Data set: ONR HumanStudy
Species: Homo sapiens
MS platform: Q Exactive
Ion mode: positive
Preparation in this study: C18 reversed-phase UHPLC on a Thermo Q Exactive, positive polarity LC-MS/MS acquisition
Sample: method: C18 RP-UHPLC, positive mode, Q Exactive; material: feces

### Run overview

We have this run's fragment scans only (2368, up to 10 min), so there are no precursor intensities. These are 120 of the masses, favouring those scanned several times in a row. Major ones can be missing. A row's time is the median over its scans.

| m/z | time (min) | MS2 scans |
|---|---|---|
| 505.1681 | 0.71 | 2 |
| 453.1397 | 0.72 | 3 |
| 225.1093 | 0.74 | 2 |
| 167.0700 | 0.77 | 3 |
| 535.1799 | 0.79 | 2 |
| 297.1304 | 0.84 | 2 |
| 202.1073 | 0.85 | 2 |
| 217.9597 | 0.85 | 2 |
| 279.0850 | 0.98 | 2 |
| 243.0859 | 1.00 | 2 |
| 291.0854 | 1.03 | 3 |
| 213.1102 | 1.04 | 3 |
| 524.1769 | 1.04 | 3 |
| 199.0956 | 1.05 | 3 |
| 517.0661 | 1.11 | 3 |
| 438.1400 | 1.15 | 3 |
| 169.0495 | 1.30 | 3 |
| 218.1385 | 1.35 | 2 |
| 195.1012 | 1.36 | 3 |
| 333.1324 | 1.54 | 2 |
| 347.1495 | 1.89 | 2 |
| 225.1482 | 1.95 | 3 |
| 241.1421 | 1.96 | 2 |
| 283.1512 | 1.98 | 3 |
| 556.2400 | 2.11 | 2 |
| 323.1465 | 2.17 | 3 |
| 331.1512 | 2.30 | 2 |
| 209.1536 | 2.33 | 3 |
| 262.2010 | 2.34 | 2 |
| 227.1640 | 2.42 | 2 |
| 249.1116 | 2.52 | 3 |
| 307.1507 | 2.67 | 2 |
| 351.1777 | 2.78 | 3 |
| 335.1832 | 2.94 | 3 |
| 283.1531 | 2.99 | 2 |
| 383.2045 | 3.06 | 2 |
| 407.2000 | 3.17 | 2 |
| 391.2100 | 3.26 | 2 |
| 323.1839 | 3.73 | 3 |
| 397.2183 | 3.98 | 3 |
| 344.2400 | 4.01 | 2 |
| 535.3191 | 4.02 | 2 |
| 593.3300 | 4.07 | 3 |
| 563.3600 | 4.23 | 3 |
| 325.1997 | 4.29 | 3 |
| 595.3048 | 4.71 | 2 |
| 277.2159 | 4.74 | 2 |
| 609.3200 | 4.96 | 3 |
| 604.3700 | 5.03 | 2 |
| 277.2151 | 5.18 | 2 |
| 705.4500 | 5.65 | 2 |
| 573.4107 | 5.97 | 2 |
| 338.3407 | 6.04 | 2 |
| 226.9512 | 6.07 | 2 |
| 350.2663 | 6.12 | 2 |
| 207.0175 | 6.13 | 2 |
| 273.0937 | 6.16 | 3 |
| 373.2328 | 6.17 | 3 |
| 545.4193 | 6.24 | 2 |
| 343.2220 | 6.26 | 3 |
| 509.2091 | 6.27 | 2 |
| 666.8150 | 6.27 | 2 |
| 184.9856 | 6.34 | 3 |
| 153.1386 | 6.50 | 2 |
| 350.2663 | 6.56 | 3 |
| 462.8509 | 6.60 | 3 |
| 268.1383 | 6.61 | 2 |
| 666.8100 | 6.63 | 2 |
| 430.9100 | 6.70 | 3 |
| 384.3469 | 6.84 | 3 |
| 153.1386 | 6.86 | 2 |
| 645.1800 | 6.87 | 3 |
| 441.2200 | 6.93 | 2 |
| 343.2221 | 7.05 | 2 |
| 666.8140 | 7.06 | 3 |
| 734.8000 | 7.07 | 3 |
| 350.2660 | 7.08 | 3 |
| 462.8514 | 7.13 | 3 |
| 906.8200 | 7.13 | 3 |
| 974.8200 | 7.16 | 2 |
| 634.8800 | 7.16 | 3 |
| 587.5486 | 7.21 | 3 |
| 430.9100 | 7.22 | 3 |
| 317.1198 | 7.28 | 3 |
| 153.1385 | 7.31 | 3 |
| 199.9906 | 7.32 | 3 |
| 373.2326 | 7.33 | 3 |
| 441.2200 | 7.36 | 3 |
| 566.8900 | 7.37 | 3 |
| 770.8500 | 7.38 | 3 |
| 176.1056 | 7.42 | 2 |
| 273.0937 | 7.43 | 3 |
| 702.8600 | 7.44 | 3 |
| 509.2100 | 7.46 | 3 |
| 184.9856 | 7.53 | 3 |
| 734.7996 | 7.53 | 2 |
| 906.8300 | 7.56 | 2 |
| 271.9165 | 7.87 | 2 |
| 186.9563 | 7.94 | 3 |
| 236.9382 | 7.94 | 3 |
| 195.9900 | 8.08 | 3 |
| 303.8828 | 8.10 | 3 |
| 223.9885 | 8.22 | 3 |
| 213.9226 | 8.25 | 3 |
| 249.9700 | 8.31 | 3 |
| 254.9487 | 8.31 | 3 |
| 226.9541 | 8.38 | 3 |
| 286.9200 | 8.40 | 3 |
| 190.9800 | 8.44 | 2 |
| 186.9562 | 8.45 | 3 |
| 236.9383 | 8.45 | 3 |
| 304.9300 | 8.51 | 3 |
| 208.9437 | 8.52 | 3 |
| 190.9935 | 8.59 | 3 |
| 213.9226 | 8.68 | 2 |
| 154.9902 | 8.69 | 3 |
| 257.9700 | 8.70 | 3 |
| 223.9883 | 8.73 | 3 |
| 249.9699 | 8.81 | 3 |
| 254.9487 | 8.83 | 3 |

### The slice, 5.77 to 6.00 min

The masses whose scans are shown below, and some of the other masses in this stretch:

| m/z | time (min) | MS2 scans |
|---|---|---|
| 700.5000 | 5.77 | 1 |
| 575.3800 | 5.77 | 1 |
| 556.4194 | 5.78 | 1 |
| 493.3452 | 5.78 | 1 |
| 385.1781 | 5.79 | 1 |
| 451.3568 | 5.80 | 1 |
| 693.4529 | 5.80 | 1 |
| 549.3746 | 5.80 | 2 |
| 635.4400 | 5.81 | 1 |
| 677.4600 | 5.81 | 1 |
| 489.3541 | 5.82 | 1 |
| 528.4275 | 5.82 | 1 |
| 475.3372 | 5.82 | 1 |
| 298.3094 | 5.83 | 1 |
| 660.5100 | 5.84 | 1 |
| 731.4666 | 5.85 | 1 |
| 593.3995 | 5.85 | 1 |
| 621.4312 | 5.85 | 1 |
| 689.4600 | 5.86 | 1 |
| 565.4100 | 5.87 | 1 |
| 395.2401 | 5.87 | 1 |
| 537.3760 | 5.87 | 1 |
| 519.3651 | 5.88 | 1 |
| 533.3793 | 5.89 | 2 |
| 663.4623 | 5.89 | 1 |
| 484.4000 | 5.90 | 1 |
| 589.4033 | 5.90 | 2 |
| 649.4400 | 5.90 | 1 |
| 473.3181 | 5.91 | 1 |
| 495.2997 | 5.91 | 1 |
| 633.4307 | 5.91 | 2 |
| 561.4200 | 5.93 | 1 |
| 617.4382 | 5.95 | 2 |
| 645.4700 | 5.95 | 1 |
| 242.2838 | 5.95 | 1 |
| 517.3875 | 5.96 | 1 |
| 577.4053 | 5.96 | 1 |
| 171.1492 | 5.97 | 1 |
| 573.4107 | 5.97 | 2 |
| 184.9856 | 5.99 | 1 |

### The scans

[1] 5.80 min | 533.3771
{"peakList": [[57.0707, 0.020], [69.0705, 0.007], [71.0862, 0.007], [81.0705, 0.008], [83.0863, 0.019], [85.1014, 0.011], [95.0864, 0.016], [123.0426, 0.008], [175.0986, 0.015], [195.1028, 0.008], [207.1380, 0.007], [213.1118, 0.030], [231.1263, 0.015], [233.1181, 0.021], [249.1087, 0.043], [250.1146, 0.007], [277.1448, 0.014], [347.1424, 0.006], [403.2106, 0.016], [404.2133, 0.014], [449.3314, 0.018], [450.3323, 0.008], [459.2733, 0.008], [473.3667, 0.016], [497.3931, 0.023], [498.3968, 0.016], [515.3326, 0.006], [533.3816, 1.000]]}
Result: Ion formula probably C30H54NaO6+. This ion alone may not settle the call.
Annotated peaks:
- m/z 533.3816 precursor
- m/z 277.1448 C16H21O4+
- m/z 249.1087 C12H18NaO4+
- m/z 233.1181 C14H17O3+
- m/z 213.1118 C11H17O4+
- m/z 207.1380 C13H19O2+
- m/z 195.1028 C11H15O3+
- m/z 123.0426 C5H8NaO2+
- m/z 95.0864 C7H11+
- m/z 85.1014 C6H13+
- m/z 83.0863 C6H11+
- m/z 81.0705 C6H9+
- m/z 71.0862 C5H11+
- m/z 69.0705 C5H9+
- m/z 57.0707 C4H9+

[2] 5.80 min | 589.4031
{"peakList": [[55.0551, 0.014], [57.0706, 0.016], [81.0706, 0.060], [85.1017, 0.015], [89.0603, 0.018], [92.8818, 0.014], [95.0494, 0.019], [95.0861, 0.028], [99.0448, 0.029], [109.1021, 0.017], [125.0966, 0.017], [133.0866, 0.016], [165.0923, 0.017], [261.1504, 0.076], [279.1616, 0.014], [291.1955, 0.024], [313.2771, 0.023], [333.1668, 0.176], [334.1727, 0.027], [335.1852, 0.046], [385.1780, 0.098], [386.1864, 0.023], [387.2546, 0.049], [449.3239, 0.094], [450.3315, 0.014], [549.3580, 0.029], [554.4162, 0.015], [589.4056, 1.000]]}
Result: Ion formula probably C33H58NaO7+. A better scan would help confirm this.
Annotated peaks:
- m/z 589.4056 precursor
- m/z 333.1668 C17H26NaO5+
- m/z 291.1955 C18H27O3+
- m/z 261.1504 C16H21O3+
- m/z 109.1021 C8H13+
- m/z 99.0448 C5H7O2+
- m/z 95.0861 C7H11+
- m/z 95.0494 C6H7O+
- m/z 85.1017 C6H13+
- m/z 81.0706 C6H9+
- m/z 57.0706 C4H9+
- m/z 55.0551 C4H7+

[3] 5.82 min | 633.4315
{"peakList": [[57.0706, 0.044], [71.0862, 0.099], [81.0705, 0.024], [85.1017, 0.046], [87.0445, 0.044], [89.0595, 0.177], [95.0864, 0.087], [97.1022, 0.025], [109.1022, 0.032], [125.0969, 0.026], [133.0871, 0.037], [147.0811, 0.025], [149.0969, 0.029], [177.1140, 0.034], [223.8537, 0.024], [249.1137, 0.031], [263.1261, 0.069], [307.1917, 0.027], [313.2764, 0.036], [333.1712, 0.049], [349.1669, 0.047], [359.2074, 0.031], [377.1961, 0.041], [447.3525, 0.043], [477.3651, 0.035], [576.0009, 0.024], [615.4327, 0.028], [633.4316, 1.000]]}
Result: Fragments with one fitting formula: 149.0969 C10H13O+, 109.1022 C8H13+, 97.1022 C7H13+, 95.0864 C7H11+, 89.0595 C4H9O2+, 87.0445 C4H7O2+, 85.1017 C6H13+, 81.0705 C6H9+, 71.0862 C5H11+, 57.0706 C4H9+.

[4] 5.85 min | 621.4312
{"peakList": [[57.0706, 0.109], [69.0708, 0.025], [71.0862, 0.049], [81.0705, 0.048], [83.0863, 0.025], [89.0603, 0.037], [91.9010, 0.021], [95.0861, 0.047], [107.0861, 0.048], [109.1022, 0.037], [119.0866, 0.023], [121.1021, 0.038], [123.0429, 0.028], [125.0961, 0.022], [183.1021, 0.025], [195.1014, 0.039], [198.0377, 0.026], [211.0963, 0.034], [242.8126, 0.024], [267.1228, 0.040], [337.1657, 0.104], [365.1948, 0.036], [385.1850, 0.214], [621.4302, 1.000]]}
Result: Fragments with one fitting formula: 119.0866 C9H11+, 109.1022 C8H13+, 107.0861 C8H11+, 95.0861 C7H11+, 89.0603 C4H9O2+, 83.0863 C6H11+, 81.0705 C6H9+, 71.0862 C5H11+, 69.0708 C5H9+, 57.0706 C4H9+. Ranked ion formulas (unconfirmed): C36H61O8+ 0.16.

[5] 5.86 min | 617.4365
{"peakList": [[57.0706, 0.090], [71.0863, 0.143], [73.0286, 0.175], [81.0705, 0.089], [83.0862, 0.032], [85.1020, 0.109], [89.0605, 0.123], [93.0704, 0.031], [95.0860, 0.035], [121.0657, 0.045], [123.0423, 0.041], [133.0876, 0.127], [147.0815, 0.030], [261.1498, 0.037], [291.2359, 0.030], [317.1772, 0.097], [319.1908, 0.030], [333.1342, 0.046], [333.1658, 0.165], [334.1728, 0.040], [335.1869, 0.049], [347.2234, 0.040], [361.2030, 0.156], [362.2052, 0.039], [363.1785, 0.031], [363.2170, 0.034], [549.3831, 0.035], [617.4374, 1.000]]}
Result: Ion formula probably C35H62NaO7+. This ion alone may not settle the call.
Annotated peaks:
- m/z 617.4374 precursor
- m/z 363.1785 C18H28NaO6+
- m/z 347.2234 C21H31O4+
- m/z 335.1869 C19H27O5+
- m/z 319.1908 C19H27O4+
- m/z 261.1498 C16H21O3+
- m/z 147.0815 C10H11O+
- m/z 123.0423 C5H8NaO2+
- m/z 121.0657 C8H9O+
- m/z 95.0860 C7H11+
- m/z 93.0704 C7H9+
- m/z 85.1020 C6H13+
- m/z 83.0862 C6H11+
- m/z 81.0705 C6H9+
- m/z 73.0286 C3H5O2+
- m/z 71.0863 C5H11+
- m/z 57.0706 C4H9+

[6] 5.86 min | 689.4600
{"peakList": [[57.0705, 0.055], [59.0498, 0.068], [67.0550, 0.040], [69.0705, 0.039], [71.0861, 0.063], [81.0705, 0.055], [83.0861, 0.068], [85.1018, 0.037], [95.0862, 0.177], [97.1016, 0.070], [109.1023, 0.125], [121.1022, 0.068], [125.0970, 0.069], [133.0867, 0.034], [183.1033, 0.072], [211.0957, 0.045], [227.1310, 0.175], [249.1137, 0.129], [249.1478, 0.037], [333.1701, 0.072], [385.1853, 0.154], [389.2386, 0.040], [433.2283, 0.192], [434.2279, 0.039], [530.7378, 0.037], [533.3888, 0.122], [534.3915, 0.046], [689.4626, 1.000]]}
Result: Fragments with one fitting formula: 109.1023 C8H13+, 97.1016 C7H13+, 95.0862 C7H11+, 85.1018 C6H13+, 83.0861 C6H11+, 81.0705 C6H9+, 71.0861 C5H11+, 69.0705 C5H9+, 67.0550 C5H7+, 59.0498 C3H7O+, 57.0705 C4H9+.

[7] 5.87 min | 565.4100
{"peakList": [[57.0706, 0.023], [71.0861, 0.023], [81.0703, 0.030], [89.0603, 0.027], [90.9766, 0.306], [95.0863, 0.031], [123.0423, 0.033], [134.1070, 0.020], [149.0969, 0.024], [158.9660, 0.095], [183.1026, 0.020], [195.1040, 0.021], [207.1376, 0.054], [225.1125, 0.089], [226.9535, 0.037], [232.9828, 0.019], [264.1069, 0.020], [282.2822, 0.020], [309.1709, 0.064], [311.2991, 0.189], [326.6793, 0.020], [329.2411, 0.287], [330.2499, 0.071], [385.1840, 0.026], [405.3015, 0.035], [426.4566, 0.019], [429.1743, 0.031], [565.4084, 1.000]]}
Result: Fragments with one fitting formula: 149.0969 C10H13O+, 95.0863 C7H11+, 89.0603 C4H9O2+, 81.0703 C6H9+, 71.0861 C5H11+, 57.0706 C4H9+.

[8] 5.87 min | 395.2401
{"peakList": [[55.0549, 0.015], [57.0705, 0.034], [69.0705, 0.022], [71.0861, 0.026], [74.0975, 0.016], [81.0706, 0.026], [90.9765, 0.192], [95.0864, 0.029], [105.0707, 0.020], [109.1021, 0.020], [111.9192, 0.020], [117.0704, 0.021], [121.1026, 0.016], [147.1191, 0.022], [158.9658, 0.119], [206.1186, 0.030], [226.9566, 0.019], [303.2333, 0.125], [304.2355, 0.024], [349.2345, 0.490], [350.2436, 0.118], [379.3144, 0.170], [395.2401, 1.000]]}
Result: Ion formula probably C20H36NaO6+.
Annotated peaks:
- m/z 395.2401 precursor
- m/z 349.2345 C19H34NaO4+
- m/z 303.2333 C20H31O2+
- m/z 117.0704 C9H9+
- m/z 109.1021 C8H13+
- m/z 105.0707 C8H9+
- m/z 95.0864 C7H11+
- m/z 81.0706 C6H9+
- m/z 71.0861 C5H11+
- m/z 69.0705 C5H9+
- m/z 57.0705 C4H9+

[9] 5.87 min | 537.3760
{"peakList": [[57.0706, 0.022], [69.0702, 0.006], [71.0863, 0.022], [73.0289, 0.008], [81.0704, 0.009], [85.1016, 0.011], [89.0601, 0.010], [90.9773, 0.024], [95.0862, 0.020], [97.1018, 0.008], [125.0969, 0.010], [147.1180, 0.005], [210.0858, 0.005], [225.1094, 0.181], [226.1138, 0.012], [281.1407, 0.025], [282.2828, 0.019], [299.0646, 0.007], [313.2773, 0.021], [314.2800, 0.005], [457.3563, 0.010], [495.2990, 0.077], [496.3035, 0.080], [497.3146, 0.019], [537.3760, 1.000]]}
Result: Ion formula probably C29H54NaO7+. A better scan would help confirm this.

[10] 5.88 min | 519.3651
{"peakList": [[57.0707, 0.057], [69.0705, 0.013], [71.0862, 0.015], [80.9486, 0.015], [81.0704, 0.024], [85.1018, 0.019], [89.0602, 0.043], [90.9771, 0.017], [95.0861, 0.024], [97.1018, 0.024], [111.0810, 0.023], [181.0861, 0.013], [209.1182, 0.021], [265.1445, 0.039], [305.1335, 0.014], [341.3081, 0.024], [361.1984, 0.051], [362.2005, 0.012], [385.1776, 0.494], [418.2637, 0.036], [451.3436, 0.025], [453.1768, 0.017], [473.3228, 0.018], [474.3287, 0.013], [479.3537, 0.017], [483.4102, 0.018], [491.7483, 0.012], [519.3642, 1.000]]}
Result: Fragments with one fitting formula: 89.0602 C4H9O2+, 57.0707 C4H9+.

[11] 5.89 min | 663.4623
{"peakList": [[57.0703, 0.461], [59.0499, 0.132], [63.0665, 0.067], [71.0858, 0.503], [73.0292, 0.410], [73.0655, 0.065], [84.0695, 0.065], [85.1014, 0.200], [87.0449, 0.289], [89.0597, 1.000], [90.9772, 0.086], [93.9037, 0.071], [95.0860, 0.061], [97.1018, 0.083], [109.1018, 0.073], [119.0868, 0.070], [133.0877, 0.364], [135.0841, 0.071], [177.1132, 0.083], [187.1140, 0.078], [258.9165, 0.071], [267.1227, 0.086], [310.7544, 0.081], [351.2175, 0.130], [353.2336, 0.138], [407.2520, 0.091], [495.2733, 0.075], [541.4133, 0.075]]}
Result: Fragments with one fitting formula: 109.1018 C8H13+, 97.1018 C7H13+, 95.0860 C7H11+, 89.0597 C4H9O2+, 87.0449 C4H7O2+, 85.1014 C6H13+, 73.0655 C4H9O+, 73.0292 C3H5O2+, 71.0858 C5H11+, 59.0499 C3H7O+, 57.0703 C4H9+.

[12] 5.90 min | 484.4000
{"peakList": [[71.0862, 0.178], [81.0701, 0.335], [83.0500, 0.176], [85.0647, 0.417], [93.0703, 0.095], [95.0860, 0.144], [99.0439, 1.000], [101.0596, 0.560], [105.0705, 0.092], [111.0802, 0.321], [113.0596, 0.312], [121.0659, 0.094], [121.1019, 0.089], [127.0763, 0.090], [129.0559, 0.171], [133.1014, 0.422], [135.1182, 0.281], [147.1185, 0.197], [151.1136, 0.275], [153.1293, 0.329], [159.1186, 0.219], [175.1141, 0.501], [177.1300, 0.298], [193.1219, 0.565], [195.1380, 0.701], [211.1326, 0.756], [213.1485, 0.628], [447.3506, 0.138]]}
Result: Likely formula C28H50O5 ([M+NH4]+, ion C28H54NO5+). A better scan would help confirm this.
Annotated peaks:
- m/z 213.1485 C12H21O3+
- m/z 211.1326 C12H19O3+
- m/z 195.1380 C12H19O2+
- m/z 193.1219 C12H17O2+
- m/z 133.1014 C10H13+
- m/z 127.0763 C7H11O2+
- m/z 121.0659 C8H9O+
- m/z 113.0596 C6H9O2+
- m/z 111.0802 C7H11O+
- m/z 105.0705 C8H9+
- m/z 101.0596 C5H9O2+
- m/z 99.0439 C5H7O2+
- m/z 95.0860 C7H11+
- m/z 93.0703 C7H9+
- m/z 85.0647 C5H9O+
- m/z 83.0500 C5H7O+
- m/z 81.0701 C6H9+
- m/z 71.0862 C5H11+

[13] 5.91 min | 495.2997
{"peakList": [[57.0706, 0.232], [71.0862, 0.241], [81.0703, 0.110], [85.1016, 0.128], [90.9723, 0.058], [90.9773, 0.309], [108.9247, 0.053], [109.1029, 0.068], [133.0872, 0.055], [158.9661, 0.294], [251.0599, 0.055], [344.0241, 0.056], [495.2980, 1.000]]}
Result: Ion formula C29H45NaO3P+; adduct and structure open. This ion alone may not settle the call.

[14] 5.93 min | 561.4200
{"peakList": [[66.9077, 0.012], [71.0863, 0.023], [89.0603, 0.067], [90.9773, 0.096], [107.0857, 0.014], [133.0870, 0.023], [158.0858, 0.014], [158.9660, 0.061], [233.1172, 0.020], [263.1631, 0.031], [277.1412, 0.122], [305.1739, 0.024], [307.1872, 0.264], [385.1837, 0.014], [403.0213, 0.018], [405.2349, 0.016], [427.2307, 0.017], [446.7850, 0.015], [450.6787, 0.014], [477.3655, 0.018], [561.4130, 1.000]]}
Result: Fragments with one fitting formula: 107.0857 C8H11+, 89.0603 C4H9O2+, 71.0863 C5H11+.

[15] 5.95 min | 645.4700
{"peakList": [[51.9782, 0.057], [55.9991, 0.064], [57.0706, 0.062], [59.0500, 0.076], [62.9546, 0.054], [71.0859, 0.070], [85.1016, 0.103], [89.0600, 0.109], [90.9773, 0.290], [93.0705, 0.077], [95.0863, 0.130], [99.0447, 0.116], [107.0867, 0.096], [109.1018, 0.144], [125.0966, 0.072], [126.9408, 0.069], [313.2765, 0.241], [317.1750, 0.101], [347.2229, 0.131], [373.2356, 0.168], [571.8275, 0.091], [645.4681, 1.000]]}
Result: Ion formula probably C37H66NaO7+.
Annotated peaks:
- m/z 645.4681 precursor
- m/z 373.2356 C21H34NaO4+
- m/z 347.2229 C21H31O4+
- m/z 317.1750 C19H25O4+
- m/z 109.1018 C8H13+
- m/z 107.0867 C8H11+
- m/z 99.0447 C5H7O2+
- m/z 95.0863 C7H11+
- m/z 93.0705 C7H9+
- m/z 85.1016 C6H13+
- m/z 71.0859 C5H11+
- m/z 59.0500 C3H7O+
- m/z 57.0706 C4H9+
Structure candidates for C37H66O7 [M+Na]+, most likely first:
- Bullatacin, CCCCCCCCCCC(O)C1CCC(C2CCC(C(O)CCCCCCCCCCC(O)CC3=CC(C)OC3=O)O2)O1 0.18
- something else 0.82

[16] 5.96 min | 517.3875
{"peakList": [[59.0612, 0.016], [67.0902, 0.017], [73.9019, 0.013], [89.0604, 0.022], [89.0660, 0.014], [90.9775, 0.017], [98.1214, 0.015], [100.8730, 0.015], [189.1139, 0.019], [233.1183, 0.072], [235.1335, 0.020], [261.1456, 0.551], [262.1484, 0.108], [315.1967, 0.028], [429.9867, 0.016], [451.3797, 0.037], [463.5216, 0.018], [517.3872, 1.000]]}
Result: Ion formula probably C30H54NaO5+. A better scan would help confirm this.
Annotated peaks:
- m/z 517.3872 precursor
- m/z 451.3797 C28H51O4+
- m/z 261.1456 C14H22NaO3+
- m/z 233.1183 C14H17O3+

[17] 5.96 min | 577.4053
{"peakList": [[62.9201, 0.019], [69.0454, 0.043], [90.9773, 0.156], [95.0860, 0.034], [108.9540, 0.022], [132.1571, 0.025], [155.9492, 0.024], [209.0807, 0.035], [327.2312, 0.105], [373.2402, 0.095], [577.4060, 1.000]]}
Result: Ion formula C32H58NaO7+; adduct and structure open. A better scan would help confirm this.

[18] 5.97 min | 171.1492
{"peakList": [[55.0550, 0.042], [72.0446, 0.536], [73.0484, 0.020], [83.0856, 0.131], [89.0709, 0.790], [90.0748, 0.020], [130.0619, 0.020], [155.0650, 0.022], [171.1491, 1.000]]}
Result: Likely formula C9H18N2O ([M+H]+, ion C9H19N2O+).
Annotated peaks:
- m/z 171.1491 precursor
- m/z 89.0709 C3H9N2O+
- m/z 83.0856 C6H11+
- m/z 72.0446 C3H6NO+
- m/z 55.0550 C4H7+
Structure candidates for C9H18N2O [M+H]+, most likely first:
- 3-Cyclohexyl-1,1-dimethylurea, CN(C)C(=O)NC1CCCCC1 0.28
- something else 0.72

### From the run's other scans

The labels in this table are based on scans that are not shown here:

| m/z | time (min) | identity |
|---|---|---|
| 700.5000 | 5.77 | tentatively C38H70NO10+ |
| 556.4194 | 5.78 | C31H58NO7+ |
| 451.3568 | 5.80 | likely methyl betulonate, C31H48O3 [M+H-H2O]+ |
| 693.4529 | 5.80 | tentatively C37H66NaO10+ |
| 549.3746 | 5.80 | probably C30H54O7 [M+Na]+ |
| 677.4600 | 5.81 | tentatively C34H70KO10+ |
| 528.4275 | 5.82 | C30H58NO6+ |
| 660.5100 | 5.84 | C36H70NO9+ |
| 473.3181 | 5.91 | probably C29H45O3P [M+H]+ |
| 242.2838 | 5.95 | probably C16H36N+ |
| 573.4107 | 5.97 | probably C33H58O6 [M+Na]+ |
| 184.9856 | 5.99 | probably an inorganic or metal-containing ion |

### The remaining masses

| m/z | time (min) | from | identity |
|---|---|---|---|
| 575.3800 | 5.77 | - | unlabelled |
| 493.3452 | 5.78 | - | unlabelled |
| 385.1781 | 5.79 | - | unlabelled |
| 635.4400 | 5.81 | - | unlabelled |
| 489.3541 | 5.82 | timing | probably [M+Na]+ of the molecule that gives 484.4000 (C28H50O5) |
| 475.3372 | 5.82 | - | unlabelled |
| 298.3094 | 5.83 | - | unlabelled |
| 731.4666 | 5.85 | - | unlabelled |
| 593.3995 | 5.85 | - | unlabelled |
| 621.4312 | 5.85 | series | likely a PEG-type polymer or detergent, in a series with steps of C2H4O |
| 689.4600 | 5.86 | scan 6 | unlabelled |
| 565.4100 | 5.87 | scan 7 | unlabelled |
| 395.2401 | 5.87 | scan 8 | tentatively C20H36NaO6+ |
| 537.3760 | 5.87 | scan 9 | tentatively C29H54NaO7+ |
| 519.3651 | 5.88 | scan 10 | unlabelled |
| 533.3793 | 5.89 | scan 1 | tentatively C30H54NaO6+, in a PEG-type series, so probably a contaminant |
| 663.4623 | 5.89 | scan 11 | unlabelled |
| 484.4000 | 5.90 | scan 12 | probably C28H50O5 [M+NH4]+ |
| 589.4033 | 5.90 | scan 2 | tentatively C33H58NaO7+ |
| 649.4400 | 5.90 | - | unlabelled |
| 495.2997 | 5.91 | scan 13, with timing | probably [M+Na]+ of the molecule that gives 473.3181 (C29H45O3P) |
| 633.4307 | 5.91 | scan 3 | unlabelled |
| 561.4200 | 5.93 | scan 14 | unlabelled |
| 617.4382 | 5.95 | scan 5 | tentatively C35H62NaO7+ |
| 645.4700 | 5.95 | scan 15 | tentatively C37H66NaO7+ |
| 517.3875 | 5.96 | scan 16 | tentatively C30H54NaO5+ |
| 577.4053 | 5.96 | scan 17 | probably C32H58NaO7+, in a PEG-type series, so probably a contaminant |
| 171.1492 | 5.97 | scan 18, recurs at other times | probably C9H18N2O [M+H]+ (perhaps background, or a peak's tail) |

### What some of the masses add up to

- At 5.90 min, 2 masses probably come from one molecule, C28H50O5: 484.4000 [M+NH4]+ and 489.3541 [M+Na]+.
- At 5.91 min, 2 masses probably come from one molecule, C29H45O3P: 473.3181 [M+H]+ and 495.2997 [M+Na]+.